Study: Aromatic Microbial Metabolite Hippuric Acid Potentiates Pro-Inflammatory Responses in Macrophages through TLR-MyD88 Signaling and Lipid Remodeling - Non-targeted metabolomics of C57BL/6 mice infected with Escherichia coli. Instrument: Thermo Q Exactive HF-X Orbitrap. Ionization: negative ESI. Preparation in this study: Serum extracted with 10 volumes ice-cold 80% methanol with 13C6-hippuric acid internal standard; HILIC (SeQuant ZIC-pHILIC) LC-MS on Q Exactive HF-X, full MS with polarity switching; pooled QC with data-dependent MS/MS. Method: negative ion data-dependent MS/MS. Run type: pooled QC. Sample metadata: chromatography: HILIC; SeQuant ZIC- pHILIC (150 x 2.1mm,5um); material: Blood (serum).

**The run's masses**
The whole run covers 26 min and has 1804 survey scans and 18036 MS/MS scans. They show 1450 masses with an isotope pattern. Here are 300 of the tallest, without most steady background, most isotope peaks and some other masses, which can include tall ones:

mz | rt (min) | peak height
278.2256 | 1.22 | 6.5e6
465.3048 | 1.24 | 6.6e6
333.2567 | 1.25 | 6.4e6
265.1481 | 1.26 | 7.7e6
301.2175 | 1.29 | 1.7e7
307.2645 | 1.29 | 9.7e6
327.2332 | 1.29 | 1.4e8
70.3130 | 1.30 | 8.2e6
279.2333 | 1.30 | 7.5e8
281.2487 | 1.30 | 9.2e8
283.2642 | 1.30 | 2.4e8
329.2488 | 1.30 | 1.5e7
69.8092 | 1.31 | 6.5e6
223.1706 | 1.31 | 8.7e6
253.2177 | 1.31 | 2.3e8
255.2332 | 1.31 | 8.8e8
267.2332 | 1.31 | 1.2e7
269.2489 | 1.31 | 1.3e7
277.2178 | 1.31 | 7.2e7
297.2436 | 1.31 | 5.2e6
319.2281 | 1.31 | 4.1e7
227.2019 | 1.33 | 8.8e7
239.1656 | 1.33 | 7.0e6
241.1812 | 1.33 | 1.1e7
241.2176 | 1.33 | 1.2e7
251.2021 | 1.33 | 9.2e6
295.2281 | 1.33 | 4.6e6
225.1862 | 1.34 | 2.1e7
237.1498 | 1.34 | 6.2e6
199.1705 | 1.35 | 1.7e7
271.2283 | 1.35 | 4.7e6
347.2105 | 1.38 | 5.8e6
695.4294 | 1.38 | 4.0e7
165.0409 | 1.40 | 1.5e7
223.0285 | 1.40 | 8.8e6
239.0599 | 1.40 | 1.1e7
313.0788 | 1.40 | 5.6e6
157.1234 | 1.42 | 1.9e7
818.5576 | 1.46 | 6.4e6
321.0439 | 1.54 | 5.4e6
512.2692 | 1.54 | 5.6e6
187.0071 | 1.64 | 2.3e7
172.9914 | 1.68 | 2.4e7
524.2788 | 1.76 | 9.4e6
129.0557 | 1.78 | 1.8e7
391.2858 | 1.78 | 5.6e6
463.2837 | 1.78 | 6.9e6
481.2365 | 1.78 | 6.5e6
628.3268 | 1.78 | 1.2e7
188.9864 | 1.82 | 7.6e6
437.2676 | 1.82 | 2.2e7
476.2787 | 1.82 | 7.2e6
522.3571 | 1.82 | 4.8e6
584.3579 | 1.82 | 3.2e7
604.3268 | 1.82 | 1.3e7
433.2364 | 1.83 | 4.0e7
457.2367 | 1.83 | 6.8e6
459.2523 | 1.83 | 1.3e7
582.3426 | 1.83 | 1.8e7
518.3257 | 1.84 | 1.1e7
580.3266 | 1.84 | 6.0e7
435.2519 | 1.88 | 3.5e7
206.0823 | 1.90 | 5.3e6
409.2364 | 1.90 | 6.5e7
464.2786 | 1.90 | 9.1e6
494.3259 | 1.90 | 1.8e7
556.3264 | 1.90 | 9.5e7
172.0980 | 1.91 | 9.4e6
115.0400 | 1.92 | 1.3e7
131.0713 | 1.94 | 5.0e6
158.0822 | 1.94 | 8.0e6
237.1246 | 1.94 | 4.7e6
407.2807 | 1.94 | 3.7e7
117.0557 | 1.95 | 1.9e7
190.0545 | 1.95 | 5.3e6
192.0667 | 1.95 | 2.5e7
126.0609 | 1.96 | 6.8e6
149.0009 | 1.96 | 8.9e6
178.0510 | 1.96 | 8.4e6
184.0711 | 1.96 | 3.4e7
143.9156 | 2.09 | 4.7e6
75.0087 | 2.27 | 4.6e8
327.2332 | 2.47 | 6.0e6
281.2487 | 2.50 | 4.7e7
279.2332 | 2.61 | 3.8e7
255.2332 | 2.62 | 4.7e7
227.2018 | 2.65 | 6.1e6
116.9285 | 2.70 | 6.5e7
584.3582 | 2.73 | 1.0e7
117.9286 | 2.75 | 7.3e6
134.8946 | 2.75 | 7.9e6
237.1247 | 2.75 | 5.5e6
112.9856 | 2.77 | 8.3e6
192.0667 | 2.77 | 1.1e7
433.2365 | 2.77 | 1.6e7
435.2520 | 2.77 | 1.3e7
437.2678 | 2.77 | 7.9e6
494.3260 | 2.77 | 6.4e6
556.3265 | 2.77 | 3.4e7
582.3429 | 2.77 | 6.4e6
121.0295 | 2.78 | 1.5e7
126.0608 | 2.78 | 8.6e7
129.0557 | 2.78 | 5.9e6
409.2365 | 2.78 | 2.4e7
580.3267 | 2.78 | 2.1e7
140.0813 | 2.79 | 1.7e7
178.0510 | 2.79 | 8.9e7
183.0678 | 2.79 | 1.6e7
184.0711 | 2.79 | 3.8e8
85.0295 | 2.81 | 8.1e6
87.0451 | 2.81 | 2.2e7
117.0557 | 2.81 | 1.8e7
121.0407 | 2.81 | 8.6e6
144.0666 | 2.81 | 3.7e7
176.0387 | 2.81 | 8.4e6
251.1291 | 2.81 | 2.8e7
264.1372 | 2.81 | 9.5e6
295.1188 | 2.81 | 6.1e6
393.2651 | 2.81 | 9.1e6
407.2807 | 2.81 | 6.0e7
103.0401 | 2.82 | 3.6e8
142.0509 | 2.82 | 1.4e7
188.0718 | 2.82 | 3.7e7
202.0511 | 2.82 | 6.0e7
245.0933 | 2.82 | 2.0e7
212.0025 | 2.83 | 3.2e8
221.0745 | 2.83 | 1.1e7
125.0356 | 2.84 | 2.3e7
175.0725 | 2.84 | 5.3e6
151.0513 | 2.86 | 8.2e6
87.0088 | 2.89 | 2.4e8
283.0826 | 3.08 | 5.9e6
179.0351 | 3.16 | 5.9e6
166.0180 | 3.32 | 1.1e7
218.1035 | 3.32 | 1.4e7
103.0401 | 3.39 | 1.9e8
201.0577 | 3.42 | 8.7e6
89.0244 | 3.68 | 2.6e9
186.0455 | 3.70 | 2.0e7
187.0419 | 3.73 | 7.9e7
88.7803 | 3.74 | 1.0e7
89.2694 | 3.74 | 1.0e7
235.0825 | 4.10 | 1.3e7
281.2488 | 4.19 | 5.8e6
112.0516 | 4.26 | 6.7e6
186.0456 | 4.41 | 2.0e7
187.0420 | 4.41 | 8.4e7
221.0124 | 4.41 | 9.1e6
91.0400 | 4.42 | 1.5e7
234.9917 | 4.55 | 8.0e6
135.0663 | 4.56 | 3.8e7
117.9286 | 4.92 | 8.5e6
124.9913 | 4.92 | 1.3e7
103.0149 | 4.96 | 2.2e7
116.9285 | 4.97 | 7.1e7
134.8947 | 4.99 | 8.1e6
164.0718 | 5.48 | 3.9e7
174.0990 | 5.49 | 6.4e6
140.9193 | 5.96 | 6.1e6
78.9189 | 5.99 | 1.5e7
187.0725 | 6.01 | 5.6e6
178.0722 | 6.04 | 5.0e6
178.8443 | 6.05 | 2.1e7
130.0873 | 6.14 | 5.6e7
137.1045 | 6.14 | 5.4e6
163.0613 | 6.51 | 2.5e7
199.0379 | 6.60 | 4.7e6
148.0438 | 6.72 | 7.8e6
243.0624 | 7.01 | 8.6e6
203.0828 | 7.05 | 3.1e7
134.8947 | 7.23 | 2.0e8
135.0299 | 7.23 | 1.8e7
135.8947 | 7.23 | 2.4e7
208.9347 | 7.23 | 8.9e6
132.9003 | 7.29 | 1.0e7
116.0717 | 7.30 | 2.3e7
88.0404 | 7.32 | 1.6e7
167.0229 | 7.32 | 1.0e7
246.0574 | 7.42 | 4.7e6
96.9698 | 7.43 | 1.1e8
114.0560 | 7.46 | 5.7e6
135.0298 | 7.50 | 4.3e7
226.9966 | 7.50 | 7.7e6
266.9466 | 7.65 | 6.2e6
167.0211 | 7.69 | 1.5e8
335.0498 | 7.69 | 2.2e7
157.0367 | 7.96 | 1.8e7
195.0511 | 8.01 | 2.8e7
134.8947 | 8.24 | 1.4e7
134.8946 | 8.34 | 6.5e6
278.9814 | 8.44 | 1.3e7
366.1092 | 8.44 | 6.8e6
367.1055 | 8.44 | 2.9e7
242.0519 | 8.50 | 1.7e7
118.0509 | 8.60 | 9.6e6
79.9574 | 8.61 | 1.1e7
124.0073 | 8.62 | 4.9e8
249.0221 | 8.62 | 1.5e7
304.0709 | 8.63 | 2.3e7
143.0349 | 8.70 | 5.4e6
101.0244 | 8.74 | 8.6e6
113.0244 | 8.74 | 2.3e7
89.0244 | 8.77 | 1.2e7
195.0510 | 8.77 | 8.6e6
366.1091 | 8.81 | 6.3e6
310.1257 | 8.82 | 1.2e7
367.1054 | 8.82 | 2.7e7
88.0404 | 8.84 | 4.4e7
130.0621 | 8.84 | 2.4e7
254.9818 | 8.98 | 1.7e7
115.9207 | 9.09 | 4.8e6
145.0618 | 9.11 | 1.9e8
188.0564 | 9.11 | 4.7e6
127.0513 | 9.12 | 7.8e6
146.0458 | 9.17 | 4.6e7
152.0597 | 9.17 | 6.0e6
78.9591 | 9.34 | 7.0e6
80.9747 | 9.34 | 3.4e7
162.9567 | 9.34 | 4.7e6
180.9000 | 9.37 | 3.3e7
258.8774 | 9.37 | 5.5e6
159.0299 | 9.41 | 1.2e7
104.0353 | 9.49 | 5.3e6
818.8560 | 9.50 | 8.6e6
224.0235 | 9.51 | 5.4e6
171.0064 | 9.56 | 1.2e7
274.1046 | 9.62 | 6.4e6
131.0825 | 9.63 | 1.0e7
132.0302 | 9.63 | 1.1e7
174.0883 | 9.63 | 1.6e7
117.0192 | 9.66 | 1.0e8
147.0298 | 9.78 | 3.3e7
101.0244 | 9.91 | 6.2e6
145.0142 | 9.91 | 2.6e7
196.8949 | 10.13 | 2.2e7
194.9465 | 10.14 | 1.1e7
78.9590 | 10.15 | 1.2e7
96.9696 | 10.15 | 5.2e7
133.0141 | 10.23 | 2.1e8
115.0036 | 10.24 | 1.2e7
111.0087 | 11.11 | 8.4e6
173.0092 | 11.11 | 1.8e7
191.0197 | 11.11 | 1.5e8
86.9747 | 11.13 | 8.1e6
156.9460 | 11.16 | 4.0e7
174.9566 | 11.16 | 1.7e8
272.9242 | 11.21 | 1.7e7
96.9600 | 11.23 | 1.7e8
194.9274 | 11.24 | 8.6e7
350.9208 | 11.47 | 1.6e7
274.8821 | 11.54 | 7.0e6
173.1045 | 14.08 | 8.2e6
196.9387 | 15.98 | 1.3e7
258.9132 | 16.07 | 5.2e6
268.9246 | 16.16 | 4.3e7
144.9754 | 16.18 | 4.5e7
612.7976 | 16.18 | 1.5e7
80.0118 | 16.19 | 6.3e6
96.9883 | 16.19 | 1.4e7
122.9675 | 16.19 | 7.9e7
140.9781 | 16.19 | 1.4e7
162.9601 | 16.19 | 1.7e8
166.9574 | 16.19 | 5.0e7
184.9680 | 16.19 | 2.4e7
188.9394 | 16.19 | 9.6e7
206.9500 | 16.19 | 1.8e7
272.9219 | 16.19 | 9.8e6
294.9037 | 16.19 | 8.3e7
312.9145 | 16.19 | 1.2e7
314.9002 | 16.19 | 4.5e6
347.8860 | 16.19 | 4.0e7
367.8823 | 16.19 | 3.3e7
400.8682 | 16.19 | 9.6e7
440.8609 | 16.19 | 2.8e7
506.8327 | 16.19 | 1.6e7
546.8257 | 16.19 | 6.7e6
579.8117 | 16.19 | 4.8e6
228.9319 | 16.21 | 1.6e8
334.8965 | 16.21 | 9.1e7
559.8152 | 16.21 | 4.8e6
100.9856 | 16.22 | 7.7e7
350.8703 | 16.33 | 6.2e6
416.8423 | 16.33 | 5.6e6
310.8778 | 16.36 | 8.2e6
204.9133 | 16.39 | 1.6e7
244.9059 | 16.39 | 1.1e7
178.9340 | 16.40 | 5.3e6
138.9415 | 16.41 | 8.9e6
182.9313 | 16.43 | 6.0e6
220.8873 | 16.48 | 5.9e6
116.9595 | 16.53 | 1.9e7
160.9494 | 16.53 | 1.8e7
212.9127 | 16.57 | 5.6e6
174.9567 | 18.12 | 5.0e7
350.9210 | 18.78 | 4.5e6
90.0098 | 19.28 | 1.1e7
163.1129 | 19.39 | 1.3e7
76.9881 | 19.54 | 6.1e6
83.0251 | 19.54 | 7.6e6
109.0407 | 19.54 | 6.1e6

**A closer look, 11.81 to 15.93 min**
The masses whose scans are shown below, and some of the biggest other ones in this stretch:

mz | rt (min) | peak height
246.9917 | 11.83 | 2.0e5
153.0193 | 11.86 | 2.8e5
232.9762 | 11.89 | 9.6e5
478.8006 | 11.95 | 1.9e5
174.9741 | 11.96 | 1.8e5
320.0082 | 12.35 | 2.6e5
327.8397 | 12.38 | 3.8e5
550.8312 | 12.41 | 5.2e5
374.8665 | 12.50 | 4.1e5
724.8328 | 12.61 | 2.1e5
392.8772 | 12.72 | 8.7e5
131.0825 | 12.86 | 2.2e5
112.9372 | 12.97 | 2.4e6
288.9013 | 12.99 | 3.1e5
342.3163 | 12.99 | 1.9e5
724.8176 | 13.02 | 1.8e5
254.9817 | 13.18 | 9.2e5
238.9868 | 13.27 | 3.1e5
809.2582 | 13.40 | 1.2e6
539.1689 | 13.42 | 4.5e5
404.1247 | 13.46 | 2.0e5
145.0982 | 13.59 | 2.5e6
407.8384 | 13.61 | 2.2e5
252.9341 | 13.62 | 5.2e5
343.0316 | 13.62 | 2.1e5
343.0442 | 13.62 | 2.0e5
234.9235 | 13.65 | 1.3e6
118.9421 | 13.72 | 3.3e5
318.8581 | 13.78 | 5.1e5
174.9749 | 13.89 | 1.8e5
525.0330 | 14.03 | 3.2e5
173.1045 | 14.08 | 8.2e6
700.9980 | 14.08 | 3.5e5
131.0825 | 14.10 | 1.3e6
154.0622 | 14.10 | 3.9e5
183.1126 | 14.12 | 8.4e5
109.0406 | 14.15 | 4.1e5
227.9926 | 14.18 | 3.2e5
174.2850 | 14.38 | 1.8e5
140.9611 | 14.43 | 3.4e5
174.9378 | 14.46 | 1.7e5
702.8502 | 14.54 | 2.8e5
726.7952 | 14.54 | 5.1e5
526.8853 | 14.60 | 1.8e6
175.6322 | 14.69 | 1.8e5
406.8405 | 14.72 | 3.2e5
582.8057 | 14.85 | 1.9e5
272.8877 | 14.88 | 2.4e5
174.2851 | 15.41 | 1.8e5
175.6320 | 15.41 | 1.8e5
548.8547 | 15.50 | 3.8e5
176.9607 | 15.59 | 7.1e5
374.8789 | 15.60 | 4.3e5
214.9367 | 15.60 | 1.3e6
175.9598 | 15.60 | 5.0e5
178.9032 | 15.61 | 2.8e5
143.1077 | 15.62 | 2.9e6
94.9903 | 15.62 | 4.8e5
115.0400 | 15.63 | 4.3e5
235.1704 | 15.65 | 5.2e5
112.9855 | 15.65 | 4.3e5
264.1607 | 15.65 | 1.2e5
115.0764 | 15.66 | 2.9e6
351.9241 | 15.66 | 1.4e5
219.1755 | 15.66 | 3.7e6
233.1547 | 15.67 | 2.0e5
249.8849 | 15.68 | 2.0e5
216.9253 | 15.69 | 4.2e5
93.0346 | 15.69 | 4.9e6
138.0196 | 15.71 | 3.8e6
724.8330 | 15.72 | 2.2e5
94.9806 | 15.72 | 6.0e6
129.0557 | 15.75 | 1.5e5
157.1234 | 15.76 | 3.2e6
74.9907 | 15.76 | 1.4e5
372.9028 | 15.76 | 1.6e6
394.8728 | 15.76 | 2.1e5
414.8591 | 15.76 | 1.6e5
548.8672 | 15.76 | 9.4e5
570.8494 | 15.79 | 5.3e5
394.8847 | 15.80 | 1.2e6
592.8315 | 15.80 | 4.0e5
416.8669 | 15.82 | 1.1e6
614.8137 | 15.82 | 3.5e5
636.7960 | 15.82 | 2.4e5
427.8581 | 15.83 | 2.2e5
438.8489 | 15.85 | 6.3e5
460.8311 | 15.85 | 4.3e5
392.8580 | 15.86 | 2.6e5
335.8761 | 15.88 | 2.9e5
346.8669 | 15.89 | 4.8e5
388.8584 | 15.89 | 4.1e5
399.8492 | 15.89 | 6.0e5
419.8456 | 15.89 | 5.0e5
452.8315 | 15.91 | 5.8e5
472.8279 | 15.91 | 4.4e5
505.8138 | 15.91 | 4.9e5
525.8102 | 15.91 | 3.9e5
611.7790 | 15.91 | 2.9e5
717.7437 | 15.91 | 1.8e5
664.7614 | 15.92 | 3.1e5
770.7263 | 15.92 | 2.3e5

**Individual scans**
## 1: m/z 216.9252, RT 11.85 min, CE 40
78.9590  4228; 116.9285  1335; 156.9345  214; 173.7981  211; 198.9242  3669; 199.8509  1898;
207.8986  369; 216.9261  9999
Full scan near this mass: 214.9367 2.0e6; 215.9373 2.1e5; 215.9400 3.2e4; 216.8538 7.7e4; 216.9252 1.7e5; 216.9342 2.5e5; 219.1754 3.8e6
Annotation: Likely inorganic or metal-containing ion. Estimated probability 0.80. The spectrum may be mixed.

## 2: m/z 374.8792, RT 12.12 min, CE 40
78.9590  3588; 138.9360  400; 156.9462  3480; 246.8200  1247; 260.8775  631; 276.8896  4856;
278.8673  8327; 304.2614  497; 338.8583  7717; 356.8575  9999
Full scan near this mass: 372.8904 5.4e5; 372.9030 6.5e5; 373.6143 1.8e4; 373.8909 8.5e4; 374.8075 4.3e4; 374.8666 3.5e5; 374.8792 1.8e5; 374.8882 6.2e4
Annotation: Likely inorganic or metal-containing ion. Estimated probability 0.80. The spectrum may be mixed.

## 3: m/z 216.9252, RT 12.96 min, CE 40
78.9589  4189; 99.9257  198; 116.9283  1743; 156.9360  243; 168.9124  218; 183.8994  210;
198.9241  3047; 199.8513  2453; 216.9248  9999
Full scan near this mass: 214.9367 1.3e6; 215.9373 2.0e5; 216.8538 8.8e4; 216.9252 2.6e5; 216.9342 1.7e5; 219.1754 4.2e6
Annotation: Likely inorganic or metal-containing ion. Estimated probability 0.80.

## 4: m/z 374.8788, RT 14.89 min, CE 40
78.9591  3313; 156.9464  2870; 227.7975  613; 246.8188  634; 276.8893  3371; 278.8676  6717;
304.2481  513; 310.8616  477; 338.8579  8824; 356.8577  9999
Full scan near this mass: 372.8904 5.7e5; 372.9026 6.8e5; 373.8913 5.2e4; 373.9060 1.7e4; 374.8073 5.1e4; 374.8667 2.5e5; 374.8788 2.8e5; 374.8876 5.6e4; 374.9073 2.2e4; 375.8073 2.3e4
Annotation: Likely inorganic or metal-containing ion. Estimated probability 0.80. The spectrum may be mixed.

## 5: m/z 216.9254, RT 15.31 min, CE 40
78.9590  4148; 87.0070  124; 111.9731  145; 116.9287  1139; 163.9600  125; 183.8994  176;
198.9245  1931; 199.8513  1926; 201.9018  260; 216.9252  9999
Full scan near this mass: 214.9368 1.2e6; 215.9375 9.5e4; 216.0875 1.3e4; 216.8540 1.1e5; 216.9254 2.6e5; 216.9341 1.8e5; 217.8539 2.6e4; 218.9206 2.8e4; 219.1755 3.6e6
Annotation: Likely inorganic or metal-containing ion. Estimated probability 0.80. The spectrum may be mixed.

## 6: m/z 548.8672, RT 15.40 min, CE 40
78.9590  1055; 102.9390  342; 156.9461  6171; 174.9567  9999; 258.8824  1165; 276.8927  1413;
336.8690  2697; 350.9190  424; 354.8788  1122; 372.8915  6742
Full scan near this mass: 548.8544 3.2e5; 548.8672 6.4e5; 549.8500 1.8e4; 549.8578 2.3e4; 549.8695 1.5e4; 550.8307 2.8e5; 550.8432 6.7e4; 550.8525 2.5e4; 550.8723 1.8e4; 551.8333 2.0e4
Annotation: Likely inorganic or metal-containing ion. Estimated probability 0.80.

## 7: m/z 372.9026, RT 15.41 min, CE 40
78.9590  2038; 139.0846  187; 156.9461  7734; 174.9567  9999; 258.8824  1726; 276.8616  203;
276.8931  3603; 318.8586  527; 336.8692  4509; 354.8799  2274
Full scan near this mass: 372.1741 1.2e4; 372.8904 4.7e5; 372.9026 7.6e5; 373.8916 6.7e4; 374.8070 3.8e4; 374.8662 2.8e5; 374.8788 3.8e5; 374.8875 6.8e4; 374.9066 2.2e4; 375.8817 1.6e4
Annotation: Likely inorganic or metal-containing ion. Estimated probability 0.80.

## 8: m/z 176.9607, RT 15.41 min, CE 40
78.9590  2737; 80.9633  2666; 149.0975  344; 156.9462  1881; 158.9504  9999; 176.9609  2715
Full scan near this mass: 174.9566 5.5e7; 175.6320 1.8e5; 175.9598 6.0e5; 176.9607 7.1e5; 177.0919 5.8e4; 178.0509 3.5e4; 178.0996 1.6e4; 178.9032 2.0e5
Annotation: Likely inorganic or metal-containing ion. Estimated probability 0.80.

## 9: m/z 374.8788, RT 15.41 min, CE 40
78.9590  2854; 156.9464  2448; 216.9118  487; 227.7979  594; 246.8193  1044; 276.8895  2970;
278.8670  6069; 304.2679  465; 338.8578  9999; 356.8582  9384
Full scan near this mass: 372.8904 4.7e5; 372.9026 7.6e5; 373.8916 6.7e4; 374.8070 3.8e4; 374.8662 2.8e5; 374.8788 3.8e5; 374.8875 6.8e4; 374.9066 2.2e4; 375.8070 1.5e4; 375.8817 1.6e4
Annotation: Likely inorganic or metal-containing ion. Estimated probability 0.80. The spectrum may be mixed.

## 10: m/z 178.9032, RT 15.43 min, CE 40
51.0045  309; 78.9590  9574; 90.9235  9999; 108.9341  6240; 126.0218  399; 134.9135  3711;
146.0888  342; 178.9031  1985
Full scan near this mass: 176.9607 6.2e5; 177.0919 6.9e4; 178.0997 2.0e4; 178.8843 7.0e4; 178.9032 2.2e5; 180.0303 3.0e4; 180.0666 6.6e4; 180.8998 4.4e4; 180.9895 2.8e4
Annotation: Likely inorganic or metal-containing ion. Estimated probability 0.80.

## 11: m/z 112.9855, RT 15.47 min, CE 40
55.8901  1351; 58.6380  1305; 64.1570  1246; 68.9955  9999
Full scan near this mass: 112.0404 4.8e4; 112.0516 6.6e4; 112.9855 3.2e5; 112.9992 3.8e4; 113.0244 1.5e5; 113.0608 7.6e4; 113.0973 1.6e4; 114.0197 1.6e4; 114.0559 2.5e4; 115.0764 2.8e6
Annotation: Ion C2F3O2-, likely [M-H]- of C2HF3O2; structure open. This scan alone may not settle the call. Estimated probability 0.73.
Structure candidates for C2HF3O2 [M-H]-, most likely first: Trifluoroacetic acid, O=C(O)C(F)(F)F, p=36% | 2,2-difluoro-2-hydroxyacetyl fluoride, O=C(F)C(O)(F)F, p=4% | 3,3,4-trifluorodioxetane, FC1OOC1(F)F, p=3% | other, p=57%
Assigned peaks: 68.9955: CF3- (loss of CO2)

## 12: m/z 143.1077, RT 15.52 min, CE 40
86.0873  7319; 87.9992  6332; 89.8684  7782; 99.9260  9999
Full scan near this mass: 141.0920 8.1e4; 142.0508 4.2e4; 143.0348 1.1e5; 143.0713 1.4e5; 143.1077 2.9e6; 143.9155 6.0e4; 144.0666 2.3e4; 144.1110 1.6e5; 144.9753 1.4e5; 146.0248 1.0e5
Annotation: Best ion formula, uncertain: C8H15O2-. Some main peaks are unassigned, so the spectrum may be mixed.

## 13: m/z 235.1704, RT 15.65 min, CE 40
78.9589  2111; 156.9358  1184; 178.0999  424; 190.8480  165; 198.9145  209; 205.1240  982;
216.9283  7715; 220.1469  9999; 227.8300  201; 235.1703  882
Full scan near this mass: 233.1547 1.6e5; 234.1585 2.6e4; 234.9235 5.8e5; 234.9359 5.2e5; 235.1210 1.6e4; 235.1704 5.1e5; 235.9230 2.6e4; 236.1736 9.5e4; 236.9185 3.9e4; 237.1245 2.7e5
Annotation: [M-H]- of C15H24O2; best candidate, uncertain: 2,6-di-tert-butyl-4-methoxyphenol, COc1cc(C(C)(C)C)c(O)c(C(C)(C)C)c1. The spectrum may be mixed.

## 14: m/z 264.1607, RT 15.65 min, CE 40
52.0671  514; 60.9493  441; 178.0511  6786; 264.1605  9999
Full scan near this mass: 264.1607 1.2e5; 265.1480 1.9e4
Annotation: Ion C15H22NO3-, likely [M-H]- of C15H23NO3; structure open. Estimated probability 0.79.
Assigned peaks: 178.0511: C9H8NO3- (loss of C6H14) | 264.1605: precursor

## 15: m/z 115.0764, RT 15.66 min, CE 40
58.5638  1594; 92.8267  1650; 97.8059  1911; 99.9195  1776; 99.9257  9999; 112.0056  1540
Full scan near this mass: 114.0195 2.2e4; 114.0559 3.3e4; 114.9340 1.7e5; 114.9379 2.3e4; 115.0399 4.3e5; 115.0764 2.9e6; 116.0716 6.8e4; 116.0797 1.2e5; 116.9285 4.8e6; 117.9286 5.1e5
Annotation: Best ion formula, uncertain: C6H11O2-. Some main peaks are unassigned, so the spectrum may be mixed.

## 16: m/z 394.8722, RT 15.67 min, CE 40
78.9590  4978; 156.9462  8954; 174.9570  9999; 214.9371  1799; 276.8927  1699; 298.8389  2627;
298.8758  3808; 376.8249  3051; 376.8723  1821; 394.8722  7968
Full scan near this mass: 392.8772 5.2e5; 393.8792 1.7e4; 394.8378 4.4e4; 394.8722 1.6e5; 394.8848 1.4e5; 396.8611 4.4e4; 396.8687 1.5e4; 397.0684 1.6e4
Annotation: Likely inorganic or metal-containing ion. Estimated probability 0.80. The spectrum may be mixed.

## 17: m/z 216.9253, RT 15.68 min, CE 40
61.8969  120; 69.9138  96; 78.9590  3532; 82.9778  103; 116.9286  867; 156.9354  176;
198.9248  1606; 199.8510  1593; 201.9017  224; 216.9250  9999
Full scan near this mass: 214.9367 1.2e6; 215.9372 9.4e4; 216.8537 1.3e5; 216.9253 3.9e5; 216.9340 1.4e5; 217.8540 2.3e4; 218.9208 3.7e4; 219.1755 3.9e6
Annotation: Likely inorganic or metal-containing ion. Estimated probability 0.80.

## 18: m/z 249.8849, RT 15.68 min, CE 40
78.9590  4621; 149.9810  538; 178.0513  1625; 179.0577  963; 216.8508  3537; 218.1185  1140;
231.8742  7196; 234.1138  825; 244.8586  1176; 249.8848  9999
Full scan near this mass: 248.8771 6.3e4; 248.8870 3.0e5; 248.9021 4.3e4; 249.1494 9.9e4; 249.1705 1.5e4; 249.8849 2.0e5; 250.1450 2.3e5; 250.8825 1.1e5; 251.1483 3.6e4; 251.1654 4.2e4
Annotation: Likely inorganic or metal-containing ion. Estimated probability 0.80. The spectrum may be mixed.

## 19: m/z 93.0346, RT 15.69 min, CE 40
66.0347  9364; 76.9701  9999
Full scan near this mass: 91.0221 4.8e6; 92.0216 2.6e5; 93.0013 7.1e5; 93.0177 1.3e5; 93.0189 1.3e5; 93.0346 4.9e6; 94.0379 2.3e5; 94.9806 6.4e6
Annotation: Ion formula C6H5O-; adduct and structure open. Possibly formed in the source. Some main peaks are unassigned, so the spectrum may be mixed.

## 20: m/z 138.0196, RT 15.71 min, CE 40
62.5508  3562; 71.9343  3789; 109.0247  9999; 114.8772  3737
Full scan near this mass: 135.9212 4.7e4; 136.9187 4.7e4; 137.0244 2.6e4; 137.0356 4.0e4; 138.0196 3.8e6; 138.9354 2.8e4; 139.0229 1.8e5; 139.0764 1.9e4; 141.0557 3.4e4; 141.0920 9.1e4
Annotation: Best ion formula, uncertain: C6H4NO3-. Some main peaks are unassigned, so the spectrum may be mixed.

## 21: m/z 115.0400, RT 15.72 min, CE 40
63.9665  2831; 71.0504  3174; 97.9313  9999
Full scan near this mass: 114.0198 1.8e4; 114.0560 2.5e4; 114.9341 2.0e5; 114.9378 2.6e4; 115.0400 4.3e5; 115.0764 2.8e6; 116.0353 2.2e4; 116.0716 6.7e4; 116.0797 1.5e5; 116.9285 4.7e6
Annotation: Best ion formula, uncertain: C5H7O3-. The spectrum may be mixed.

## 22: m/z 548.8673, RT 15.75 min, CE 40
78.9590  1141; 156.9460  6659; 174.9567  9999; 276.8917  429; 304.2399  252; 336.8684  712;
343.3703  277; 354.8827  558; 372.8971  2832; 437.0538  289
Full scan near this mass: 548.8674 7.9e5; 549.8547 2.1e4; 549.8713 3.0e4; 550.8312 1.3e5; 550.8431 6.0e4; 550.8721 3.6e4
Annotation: Likely inorganic or metal-containing ion. Estimated probability 0.80.

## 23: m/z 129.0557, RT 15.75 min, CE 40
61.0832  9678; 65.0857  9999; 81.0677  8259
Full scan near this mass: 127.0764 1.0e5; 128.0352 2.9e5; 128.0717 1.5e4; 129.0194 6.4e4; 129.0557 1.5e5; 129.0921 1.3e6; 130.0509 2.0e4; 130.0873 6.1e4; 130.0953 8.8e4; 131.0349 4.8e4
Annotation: Best ion formula, uncertain: C6H9O3-. The spectrum may be mixed.

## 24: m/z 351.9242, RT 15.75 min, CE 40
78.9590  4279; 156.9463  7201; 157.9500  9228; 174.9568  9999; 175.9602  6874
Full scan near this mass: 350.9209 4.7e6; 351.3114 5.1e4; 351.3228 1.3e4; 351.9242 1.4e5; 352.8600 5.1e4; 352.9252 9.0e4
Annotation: Likely inorganic or metal-containing ion. Estimated probability 0.80.

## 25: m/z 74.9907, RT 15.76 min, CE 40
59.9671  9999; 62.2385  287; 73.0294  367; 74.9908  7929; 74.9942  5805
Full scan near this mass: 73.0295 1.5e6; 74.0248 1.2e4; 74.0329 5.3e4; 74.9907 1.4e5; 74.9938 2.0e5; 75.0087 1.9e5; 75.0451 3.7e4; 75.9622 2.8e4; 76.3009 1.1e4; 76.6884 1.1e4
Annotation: Ion C2H3OS-, likely [M-H]- of C2H4OS; structure open. Estimated probability 0.88. The spectrum may be mixed.
Structure candidates for C2H4OS [M-H]-, most likely first: Thioacetic acid, CC(=O)S, p=43% | other, p=57%

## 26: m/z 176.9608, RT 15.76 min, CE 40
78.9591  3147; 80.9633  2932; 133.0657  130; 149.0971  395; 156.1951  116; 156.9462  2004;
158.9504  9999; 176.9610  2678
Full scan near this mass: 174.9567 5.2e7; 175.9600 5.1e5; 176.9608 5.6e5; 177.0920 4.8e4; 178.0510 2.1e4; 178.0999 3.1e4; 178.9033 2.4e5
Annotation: Likely inorganic or metal-containing ion. Estimated probability 0.80.

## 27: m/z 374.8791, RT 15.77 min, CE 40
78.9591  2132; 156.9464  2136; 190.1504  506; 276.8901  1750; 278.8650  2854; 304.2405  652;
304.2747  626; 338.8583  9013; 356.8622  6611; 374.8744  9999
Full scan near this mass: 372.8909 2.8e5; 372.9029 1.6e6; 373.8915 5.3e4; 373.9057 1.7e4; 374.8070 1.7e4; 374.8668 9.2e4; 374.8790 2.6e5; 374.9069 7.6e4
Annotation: Likely inorganic or metal-containing ion. Estimated probability 0.80.

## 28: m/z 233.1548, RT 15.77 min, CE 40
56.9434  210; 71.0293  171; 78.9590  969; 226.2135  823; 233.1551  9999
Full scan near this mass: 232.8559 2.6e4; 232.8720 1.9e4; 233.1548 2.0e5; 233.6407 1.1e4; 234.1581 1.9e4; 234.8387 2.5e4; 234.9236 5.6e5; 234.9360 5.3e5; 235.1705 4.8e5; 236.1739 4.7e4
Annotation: Best ion formula, uncertain: C15H21O2-.

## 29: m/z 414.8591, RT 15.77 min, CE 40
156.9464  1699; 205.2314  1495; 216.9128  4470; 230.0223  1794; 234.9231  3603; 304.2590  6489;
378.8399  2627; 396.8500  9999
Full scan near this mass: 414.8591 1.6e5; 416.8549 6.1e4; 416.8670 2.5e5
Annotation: Likely inorganic or metal-containing ion. Estimated probability 0.80.

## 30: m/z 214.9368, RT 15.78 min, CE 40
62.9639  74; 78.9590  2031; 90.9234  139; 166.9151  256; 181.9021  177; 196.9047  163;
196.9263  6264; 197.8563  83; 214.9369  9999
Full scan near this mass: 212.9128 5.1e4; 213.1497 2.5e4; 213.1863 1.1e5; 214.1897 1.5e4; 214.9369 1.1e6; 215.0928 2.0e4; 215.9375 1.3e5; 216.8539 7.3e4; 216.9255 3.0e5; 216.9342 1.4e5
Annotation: Likely inorganic or metal-containing ion. Estimated probability 0.80.

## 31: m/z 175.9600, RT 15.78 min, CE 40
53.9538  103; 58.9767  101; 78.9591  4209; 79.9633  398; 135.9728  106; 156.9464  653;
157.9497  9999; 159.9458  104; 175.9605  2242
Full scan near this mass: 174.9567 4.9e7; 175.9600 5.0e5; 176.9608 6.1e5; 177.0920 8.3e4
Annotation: Ion formula CH5O6P2-; adduct and structure open. The selected precursor is its M+1 isotope peak.

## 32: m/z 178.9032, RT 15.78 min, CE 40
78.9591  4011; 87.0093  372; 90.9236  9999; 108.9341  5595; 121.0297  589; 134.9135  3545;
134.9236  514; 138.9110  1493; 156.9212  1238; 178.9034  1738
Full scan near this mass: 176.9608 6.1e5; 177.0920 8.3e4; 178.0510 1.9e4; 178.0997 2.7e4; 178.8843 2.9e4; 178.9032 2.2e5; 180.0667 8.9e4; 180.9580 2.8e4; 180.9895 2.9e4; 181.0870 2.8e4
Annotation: Likely inorganic or metal-containing ion. Estimated probability 0.80.

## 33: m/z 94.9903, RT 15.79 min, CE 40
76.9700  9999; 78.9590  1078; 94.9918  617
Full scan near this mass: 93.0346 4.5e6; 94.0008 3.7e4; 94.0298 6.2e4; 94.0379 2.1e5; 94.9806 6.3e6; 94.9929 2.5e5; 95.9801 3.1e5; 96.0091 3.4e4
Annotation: Best ion formula, uncertain: CH4O3P-. Some main peaks are unassigned, so the spectrum may be mixed. The spectrum may be mixed.

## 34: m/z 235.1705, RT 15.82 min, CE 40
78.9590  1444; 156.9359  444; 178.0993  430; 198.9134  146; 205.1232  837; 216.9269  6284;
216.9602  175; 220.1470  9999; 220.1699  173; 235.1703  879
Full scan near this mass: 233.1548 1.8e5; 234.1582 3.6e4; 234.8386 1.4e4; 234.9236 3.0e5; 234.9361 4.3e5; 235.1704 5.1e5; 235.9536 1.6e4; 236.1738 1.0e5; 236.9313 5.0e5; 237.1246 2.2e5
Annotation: [M-H]- of C15H24O2; best candidate, uncertain: 2,6-di-tert-butyl-4-methoxyphenol, COc1cc(C(C)(C)C)c(O)c(C(C)(C)C)c1. Estimated probability 0.55. The spectrum may be mixed.
Structure candidates for C15H24O2 [M-H]-, most likely first: 2,6-di-tert-butyl-4-methoxyphenol, COc1cc(C(C)(C)C)c(O)c(C(C)(C)C)c1, p=55% | 2,5-Di-tert-butyl-4-methoxyphenol, COc1cc(C(C)(C)C)c(O)cc1C(C)(C)C, p=17% | other, p=28%
Assigned peaks: 205.1232: C13H17O2- (loss of C2H6) | 220.1470: C14H20O2-• | 235.1703: precursor

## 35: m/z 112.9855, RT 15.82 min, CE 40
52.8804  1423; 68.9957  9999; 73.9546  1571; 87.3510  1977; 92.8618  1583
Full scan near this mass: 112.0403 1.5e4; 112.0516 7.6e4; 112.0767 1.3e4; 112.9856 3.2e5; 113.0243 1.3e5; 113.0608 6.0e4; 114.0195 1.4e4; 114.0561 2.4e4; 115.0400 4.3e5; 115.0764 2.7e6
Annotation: [M-H]- of C2HF3O2, probably Trifluoroacetic acid, O=C(O)C(F)(F)F. Estimated probability 0.72. Likely class: Carboxylic acids and derivatives.
Structure candidates for C2HF3O2 [M-H]-, most likely first: Trifluoroacetic acid, O=C(O)C(F)(F)F, p=72% | 2,2-difluoro-2-hydroxyacetyl fluoride, O=C(F)C(O)(F)F, p=4% | other, p=24%
Assigned peaks: 68.9957: CF3- (loss of CO2)

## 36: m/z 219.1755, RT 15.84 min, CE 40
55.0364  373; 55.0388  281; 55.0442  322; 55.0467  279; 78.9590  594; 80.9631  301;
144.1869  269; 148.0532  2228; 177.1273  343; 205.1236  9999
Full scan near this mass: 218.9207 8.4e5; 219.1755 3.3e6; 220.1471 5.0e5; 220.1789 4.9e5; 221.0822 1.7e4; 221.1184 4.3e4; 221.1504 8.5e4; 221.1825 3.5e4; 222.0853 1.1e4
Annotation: Best ion formula, uncertain: C15H23O-. Some main peaks are unassigned, so the spectrum may be mixed.

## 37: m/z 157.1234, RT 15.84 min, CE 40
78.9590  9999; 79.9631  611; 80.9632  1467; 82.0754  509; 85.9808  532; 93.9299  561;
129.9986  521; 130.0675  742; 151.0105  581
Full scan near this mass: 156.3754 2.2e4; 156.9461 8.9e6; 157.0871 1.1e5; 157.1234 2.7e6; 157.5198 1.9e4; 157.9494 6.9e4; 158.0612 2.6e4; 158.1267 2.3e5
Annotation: Best ion formula, uncertain: C9H17O2-. Some main peaks are unassigned, so the spectrum may be mixed. The spectrum may be mixed.

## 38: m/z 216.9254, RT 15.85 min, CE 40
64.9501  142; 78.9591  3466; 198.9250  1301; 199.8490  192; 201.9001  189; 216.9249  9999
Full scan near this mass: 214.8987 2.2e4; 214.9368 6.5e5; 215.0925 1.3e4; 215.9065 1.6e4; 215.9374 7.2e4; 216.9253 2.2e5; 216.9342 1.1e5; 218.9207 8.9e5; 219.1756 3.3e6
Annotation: Likely inorganic or metal-containing ion. Estimated probability 0.80.

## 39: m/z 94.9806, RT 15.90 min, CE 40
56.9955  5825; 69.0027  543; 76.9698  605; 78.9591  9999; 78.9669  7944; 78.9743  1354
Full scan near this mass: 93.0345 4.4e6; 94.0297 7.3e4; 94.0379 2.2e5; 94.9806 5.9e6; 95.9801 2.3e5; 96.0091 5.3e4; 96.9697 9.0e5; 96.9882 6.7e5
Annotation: Best ion formula, uncertain: CH3O3S-. The call may need more than this one scan. Some main peaks are unassigned, so the spectrum may be mixed.

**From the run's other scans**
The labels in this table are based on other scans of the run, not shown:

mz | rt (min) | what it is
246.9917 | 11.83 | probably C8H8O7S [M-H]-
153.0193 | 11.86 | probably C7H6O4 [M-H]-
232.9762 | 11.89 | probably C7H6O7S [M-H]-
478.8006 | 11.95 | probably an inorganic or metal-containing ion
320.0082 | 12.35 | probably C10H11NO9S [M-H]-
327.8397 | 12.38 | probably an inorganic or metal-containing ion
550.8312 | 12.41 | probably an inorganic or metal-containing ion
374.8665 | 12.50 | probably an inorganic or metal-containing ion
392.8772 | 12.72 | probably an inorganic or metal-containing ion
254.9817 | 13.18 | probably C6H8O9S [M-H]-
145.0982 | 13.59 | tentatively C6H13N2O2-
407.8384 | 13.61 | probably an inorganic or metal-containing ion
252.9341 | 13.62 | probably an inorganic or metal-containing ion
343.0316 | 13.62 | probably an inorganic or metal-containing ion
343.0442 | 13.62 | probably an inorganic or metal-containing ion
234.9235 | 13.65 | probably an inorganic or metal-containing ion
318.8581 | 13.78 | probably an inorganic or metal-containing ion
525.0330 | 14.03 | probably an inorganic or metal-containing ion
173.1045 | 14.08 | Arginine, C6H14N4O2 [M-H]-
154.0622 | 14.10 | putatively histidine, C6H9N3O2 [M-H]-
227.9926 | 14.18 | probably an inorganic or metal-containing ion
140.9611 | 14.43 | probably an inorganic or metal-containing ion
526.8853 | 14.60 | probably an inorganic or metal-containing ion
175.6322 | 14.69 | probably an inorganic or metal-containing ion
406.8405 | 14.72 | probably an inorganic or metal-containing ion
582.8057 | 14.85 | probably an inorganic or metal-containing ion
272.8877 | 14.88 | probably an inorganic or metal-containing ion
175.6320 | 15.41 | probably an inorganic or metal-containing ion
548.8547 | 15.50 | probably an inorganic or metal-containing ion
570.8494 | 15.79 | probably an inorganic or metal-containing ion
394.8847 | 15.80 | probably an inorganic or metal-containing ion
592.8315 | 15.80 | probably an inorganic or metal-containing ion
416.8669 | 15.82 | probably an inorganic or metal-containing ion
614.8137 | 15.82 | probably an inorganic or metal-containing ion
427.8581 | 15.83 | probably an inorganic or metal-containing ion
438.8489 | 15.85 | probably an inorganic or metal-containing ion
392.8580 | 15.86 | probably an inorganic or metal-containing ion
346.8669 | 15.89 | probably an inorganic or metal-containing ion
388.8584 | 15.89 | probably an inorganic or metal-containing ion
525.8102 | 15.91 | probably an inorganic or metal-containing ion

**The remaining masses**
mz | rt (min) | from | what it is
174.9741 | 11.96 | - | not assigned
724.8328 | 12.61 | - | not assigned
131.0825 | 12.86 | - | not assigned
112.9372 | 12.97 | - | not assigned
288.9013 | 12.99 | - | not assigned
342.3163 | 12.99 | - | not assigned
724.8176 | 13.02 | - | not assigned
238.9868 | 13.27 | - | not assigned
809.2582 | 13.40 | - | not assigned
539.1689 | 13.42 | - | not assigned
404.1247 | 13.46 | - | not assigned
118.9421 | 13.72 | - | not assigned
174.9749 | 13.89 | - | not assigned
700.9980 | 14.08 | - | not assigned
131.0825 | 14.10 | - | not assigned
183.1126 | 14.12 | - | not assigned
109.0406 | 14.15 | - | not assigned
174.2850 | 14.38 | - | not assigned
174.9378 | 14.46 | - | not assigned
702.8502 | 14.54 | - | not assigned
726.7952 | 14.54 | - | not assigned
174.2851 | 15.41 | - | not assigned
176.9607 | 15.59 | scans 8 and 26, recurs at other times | probably an inorganic or metal-containing ion (perhaps background, or a peak's tail)
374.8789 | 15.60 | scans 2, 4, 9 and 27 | probably an inorganic or metal-containing ion
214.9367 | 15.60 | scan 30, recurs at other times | probably an inorganic or metal-containing ion (perhaps background, or a peak's tail)
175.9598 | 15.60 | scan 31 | perhaps an isotope peak of CH5O6P2-
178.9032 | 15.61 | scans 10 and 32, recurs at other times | probably an inorganic or metal-containing ion (perhaps background, or a peak's tail)
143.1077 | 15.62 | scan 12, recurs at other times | tentatively C8H15O2- (the spectrum may be mixed) (perhaps background, or a peak's tail)
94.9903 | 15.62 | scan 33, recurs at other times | tentatively CH4O3P- (the spectrum may be mixed) (perhaps background, or a peak's tail)
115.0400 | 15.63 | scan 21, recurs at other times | tentatively C5H7O3- (the spectrum may be mixed) (perhaps background, or a peak's tail)
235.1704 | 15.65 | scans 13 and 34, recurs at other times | tentatively 2,6-di-tert-butyl-4-methoxyphenol, C15H24O2 [M-H]- (the spectrum may be mixed), usually a lab contaminant (perhaps background, or a peak's tail)
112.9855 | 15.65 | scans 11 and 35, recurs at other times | likely Trifluoroacetic acid, C2HF3O2 [M-H]-, usually a lab contaminant (perhaps background, or a peak's tail)
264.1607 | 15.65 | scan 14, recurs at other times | probably C15H23NO3 [M-H]- (perhaps background, or a peak's tail)
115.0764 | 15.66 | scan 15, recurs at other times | tentatively C6H11O2- (the spectrum may be mixed) (perhaps background, or a peak's tail)
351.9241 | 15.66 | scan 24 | probably an inorganic or metal-containing ion
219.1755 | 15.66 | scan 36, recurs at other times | tentatively C15H23O- (the spectrum may be mixed) (perhaps background, or a peak's tail)
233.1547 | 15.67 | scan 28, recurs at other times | tentatively C15H21O2- (perhaps background, or a peak's tail)
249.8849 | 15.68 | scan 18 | probably an inorganic or metal-containing ion
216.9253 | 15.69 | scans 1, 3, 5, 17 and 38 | probably an inorganic or metal-containing ion
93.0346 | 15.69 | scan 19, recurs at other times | probably C6H5O- (the spectrum may be mixed) (perhaps background, or a peak's tail)
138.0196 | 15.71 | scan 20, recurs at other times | tentatively C6H4NO3- (the spectrum may be mixed) (perhaps background, or a peak's tail)
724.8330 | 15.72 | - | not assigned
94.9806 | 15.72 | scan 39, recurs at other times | tentatively CH3O3S- (the spectrum may be mixed) (perhaps background, or a peak's tail)
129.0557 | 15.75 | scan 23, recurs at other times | tentatively C6H9O3- (the spectrum may be mixed) (perhaps background, or a peak's tail)
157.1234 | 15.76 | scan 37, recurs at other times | tentatively C9H17O2- (the spectrum may be mixed) (perhaps background, or a peak's tail)
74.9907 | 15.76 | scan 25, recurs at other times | probably C2H4OS [M-H]- (the spectrum may be mixed) (perhaps background, or a peak's tail)
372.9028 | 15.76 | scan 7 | probably an inorganic or metal-containing ion
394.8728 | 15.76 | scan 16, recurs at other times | probably an inorganic or metal-containing ion (perhaps background, or a peak's tail)
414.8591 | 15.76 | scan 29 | probably an inorganic or metal-containing ion
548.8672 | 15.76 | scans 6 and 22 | probably an inorganic or metal-containing ion
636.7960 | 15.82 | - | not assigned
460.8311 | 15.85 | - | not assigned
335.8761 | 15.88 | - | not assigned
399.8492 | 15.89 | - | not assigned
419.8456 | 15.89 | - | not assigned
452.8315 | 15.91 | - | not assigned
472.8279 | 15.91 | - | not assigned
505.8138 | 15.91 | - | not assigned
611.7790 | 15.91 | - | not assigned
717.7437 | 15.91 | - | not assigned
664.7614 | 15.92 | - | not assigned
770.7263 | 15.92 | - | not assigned